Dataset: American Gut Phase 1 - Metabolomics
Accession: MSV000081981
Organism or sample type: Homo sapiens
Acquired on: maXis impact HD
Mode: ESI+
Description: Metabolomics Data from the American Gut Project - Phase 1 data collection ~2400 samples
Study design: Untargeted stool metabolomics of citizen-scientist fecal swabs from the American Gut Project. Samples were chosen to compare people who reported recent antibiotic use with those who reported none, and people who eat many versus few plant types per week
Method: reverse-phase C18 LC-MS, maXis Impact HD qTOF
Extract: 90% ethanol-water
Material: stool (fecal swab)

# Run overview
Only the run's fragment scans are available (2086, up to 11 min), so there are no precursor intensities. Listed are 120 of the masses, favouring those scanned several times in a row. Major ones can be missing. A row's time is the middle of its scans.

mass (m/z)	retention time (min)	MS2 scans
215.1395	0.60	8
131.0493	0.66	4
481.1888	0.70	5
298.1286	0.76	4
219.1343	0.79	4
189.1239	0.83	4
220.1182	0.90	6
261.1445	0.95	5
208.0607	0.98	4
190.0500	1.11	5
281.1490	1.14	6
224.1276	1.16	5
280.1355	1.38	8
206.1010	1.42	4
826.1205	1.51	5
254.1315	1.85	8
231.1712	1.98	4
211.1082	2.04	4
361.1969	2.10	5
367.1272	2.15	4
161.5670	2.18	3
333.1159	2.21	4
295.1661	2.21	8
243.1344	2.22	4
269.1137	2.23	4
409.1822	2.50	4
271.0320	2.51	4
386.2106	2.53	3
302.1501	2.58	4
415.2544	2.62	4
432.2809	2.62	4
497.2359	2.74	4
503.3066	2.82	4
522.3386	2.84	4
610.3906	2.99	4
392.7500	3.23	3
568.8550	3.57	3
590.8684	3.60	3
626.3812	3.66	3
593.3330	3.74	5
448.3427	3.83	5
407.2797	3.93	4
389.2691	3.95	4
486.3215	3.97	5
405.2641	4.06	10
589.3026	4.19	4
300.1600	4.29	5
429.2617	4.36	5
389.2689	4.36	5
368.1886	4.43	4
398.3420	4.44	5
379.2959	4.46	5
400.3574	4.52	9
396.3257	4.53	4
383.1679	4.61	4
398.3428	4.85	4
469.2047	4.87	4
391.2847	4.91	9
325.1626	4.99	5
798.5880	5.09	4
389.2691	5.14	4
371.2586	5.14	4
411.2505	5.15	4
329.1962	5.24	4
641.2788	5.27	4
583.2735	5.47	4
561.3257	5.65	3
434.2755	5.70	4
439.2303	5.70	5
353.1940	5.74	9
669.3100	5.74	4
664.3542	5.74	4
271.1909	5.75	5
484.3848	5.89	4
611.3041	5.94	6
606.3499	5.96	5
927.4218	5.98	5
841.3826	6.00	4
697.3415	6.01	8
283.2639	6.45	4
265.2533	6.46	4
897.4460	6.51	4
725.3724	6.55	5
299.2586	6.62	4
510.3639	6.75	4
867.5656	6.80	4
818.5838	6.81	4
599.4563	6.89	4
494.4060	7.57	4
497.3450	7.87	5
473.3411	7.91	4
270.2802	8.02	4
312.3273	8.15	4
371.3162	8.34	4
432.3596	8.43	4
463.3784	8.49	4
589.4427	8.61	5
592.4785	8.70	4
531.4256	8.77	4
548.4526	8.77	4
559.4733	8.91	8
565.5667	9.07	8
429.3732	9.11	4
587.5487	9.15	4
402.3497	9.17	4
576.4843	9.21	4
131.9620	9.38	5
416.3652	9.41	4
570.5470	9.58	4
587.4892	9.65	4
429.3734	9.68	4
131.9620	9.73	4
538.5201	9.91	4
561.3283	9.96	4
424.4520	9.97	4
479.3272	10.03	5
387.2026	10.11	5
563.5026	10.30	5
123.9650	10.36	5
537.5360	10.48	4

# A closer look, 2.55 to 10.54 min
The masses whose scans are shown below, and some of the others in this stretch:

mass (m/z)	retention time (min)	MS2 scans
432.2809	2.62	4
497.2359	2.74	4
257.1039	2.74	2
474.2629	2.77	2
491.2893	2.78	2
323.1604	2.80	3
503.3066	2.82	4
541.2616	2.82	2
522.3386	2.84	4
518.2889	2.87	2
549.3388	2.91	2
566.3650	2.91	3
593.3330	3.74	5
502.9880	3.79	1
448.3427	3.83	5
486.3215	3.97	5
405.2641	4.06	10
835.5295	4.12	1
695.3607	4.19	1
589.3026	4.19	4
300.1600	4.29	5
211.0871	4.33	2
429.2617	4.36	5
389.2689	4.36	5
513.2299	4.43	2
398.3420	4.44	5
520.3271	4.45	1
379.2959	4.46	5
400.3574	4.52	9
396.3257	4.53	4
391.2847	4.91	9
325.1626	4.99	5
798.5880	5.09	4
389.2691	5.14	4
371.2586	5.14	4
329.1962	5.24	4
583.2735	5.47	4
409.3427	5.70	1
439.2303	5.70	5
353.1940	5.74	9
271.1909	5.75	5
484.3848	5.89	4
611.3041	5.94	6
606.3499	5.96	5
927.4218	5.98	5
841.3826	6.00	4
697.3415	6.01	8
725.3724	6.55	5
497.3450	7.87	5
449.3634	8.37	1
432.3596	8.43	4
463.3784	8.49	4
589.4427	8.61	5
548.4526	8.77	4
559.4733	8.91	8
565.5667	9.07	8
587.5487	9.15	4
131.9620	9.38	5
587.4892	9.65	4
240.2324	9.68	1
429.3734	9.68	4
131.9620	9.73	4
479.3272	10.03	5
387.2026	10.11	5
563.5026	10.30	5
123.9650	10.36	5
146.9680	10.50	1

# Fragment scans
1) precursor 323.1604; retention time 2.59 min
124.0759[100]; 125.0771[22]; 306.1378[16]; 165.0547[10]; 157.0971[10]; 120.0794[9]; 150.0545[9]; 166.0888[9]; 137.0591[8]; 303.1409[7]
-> Ion C16H23N2O5+, likely [M+H]+ of C16H22N2O5; structure open.

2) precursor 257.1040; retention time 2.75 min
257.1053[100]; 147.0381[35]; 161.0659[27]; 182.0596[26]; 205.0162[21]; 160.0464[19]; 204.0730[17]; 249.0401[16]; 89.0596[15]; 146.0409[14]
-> By mass alone: 89.0596 C4H9O2+. Commonly read as 89.0596 (polyethylene glycol unit), though other structures fit.

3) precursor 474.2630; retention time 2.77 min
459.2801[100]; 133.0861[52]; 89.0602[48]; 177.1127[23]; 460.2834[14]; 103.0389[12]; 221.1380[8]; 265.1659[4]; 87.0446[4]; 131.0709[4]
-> By mass alone: 103.0389 C4H7O3+, 89.0602 C4H9O2+. Commonly read as 89.0602 (polyethylene glycol unit), though other structures fit.

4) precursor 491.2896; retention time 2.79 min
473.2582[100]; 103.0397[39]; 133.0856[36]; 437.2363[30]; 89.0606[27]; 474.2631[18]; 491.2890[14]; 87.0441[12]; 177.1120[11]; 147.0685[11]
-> Tentative composition C28H44O5P+. The call may need more than this one scan.

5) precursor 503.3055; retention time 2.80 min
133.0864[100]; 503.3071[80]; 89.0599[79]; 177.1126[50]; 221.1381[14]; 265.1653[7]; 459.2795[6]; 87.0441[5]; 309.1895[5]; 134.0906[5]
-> undecaethylene glycol, C22H46O12, [M+H]+, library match (level 2). SMILES OCCOCCOCCOCCOCCOCCOCCOCCOCCOCCOCCO. Class: Organic oxygen compounds / Organooxygen compounds.

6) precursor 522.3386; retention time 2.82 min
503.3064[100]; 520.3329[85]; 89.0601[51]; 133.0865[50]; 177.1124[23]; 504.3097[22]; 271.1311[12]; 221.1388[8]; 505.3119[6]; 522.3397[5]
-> By mass alone: 133.0865 C6H13O3+, 89.0601 C4H9O2+. Commonly read as 133.0865 (polyethylene glycol unit), 89.0601 (polyethylene glycol unit), though other structures fit.

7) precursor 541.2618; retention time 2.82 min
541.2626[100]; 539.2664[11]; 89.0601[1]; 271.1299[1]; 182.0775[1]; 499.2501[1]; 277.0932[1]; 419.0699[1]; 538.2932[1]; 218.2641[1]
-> Appears at about the same time as scan 5, and the two masses fit one molecule, C22H46O12, as [M+H]+ there and [M+K]+ here. That would make the ion C22H46KO12+.

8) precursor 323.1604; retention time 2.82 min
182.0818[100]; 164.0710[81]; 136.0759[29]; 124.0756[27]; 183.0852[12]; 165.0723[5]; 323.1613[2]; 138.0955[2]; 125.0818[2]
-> Tentative composition C16H23N2O5+.

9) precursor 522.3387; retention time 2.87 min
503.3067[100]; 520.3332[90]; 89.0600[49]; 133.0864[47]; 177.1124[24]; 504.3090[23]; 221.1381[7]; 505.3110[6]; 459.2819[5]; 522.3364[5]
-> By mass alone: 133.0864 C6H13O3+, 89.0600 C4H9O2+. Commonly read as 133.0864 (polyethylene glycol unit), 89.0600 (polyethylene glycol unit), though other structures fit.

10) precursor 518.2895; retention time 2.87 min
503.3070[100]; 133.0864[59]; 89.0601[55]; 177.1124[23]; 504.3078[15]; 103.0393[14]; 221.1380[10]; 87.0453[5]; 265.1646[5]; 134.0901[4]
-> By mass alone: 133.0864 C6H13O3+, 103.0393 C4H7O3+, 89.0601 C4H9O2+. Commonly read as 133.0864 (polyethylene glycol unit), 89.0601 (polyethylene glycol unit), though other structures fit.

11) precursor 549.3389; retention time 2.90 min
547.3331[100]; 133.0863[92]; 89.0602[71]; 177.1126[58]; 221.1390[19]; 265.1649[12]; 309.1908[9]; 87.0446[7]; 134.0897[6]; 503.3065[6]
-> By mass alone: 133.0863 C6H13O3+, 89.0602 C4H9O2+, 87.0446 C4H7O2+. Commonly read as 133.0863 (polyethylene glycol unit), 89.0602 (polyethylene glycol unit), though other structures fit.

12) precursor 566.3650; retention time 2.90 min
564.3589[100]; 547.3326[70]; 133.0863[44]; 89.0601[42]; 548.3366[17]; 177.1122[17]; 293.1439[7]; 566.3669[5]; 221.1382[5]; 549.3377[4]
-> By mass alone: 133.0863 C6H13O3+, 89.0601 C4H9O2+. Commonly read as 133.0863 (polyethylene glycol unit), 89.0601 (polyethylene glycol unit), though other structures fit.

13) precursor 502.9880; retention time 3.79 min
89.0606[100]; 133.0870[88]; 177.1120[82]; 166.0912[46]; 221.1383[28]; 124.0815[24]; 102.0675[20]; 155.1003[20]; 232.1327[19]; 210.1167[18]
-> By mass alone: 133.0870 C6H13O3+, 89.0606 C4H9O2+. Commonly read as 133.0870 (polyethylene glycol unit), 89.0606 (polyethylene glycol unit), though other structures fit.

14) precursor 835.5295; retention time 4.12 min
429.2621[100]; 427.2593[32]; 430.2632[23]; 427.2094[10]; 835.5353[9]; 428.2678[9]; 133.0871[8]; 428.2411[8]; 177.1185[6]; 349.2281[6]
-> Tentative composition C48H76NaO10+. A better scan would help confirm this.

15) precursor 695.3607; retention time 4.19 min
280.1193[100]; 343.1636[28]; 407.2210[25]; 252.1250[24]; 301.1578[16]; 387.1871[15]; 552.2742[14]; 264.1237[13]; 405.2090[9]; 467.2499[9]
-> Tentative composition C31H60KO14+. Another ion of the same compound would help confirm this. Much of the strong signal is not assigned to this ion.

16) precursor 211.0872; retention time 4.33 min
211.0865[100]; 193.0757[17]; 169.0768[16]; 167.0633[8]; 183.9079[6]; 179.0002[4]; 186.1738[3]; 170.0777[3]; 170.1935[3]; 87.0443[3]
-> Precursor loses C2H2O to 169.0768. Ion C13H11N2O+, likely [M+H]+ of C13H10N2O; structure open. A better scan would help confirm this.
Possible structures for C13H10N2O [M+H]+ (probability):
- 1-acetyl beta carboline, CC(=O)c1nccc2c1[nH]c1ccccc12 (37%)
- other (63%)

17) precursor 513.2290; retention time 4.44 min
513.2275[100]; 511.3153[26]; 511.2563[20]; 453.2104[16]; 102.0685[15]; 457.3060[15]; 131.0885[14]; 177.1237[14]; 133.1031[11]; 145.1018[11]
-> Precursor loses C2H4O2 to 453.2104. By mass alone: 145.1018 C11H13+.

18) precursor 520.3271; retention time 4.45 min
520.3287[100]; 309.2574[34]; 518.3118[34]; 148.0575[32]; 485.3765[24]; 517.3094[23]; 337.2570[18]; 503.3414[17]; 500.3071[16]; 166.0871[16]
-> Tentative composition C29H46NO7+.

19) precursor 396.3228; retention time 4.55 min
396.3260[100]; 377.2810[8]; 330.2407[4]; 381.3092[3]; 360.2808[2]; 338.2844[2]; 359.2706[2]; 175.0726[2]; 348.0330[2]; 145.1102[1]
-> No confident match or formula.

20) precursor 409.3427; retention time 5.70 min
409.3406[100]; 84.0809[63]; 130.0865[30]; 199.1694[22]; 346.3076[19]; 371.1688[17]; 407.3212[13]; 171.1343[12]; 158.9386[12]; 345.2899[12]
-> By mass alone: 84.0809 C5H10N+. Commonly read as 84.0809 (lysine or pipecolate immonium), though other structures fit. Formula candidates: C24H45N2O3+ 0.35.

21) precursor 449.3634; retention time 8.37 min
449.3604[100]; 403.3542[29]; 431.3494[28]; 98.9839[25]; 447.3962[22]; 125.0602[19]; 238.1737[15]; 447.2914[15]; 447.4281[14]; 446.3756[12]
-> By mass alone: 125.0602 C7H9O2+.

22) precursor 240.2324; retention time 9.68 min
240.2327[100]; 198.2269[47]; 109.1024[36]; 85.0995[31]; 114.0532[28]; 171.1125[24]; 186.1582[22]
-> Tentative composition C15H30NO+. A better scan would help confirm this.

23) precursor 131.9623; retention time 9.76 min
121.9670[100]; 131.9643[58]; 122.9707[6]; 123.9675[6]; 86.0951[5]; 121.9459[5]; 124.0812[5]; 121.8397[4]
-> Likely inorganic or metal-containing ion.

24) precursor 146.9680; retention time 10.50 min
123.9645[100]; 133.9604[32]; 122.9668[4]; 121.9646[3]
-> Likely inorganic or metal-containing ion.

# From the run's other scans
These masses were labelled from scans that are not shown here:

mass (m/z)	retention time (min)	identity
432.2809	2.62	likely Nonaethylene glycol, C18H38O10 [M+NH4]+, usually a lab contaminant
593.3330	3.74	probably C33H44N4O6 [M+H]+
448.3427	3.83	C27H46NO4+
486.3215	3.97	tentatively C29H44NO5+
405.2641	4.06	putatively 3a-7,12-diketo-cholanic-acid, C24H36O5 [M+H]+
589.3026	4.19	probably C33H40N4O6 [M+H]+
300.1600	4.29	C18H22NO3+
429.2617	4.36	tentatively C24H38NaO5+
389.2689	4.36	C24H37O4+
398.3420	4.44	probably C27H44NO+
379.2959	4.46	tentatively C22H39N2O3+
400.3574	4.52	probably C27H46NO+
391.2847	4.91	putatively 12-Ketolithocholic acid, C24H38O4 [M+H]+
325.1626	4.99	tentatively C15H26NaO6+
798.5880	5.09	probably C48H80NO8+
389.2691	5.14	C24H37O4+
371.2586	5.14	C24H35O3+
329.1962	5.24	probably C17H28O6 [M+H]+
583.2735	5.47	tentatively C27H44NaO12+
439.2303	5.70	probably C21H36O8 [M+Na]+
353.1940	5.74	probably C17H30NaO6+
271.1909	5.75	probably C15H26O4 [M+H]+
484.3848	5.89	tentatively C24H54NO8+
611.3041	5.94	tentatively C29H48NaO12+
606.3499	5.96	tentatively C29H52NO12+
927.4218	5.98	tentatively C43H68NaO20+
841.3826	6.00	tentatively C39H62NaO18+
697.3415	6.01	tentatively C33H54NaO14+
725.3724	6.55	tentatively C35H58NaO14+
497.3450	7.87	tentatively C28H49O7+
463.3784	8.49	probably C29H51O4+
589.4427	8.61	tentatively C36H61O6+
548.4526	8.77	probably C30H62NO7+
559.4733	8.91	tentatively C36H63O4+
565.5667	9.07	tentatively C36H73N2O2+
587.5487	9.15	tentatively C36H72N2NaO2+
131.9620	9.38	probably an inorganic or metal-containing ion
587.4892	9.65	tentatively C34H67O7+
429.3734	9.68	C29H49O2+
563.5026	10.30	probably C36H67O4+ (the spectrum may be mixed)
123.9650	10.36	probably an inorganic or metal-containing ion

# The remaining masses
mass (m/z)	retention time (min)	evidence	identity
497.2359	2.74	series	probably a PEG-type polymer or detergent, one of a series with steps of C2H4O
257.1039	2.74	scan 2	not assigned
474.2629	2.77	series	probably a PEG-type polymer or detergent, one of a series with steps of C2H4O
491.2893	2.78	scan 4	tentatively C28H44O5P+, in a PEG-type series, so probably a contaminant
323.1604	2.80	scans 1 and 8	probably C16H22N2O5 [M+H]+
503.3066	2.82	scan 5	putatively undecaethylene glycol, C22H46O12 [M+H]+, usually a lab contaminant
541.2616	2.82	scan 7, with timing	probably [M+K]+ of the molecule that gives 503.3066 (putatively undecaethylene glycol), usually a lab contaminant
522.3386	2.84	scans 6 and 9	not assigned
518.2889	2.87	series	probably a PEG-type polymer or detergent, one of a series with steps of C2H4O
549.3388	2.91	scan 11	not assigned
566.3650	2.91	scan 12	not assigned
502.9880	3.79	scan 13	not assigned
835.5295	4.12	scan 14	tentatively C48H76NaO10+
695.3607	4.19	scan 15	tentatively C31H60KO14+ (the spectrum may be mixed)
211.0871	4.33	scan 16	probably C13H10N2O [M+H]+
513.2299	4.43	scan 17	not assigned
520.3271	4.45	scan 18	tentatively C29H46NO7+
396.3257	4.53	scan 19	not assigned
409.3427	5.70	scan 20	not assigned
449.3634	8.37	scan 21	not assigned
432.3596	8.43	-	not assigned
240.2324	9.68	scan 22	tentatively C15H30NO+
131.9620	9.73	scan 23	probably an inorganic or metal-containing ion
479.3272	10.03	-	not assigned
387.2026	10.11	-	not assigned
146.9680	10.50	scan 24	probably an inorganic or metal-containing ion

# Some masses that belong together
- At 2.82 min, 2 masses probably come from one molecule, putatively undecaethylene glycol (C22H46O12), usually a lab contaminant: 503.3066 [M+H]+ and 541.2616 [M+K]+.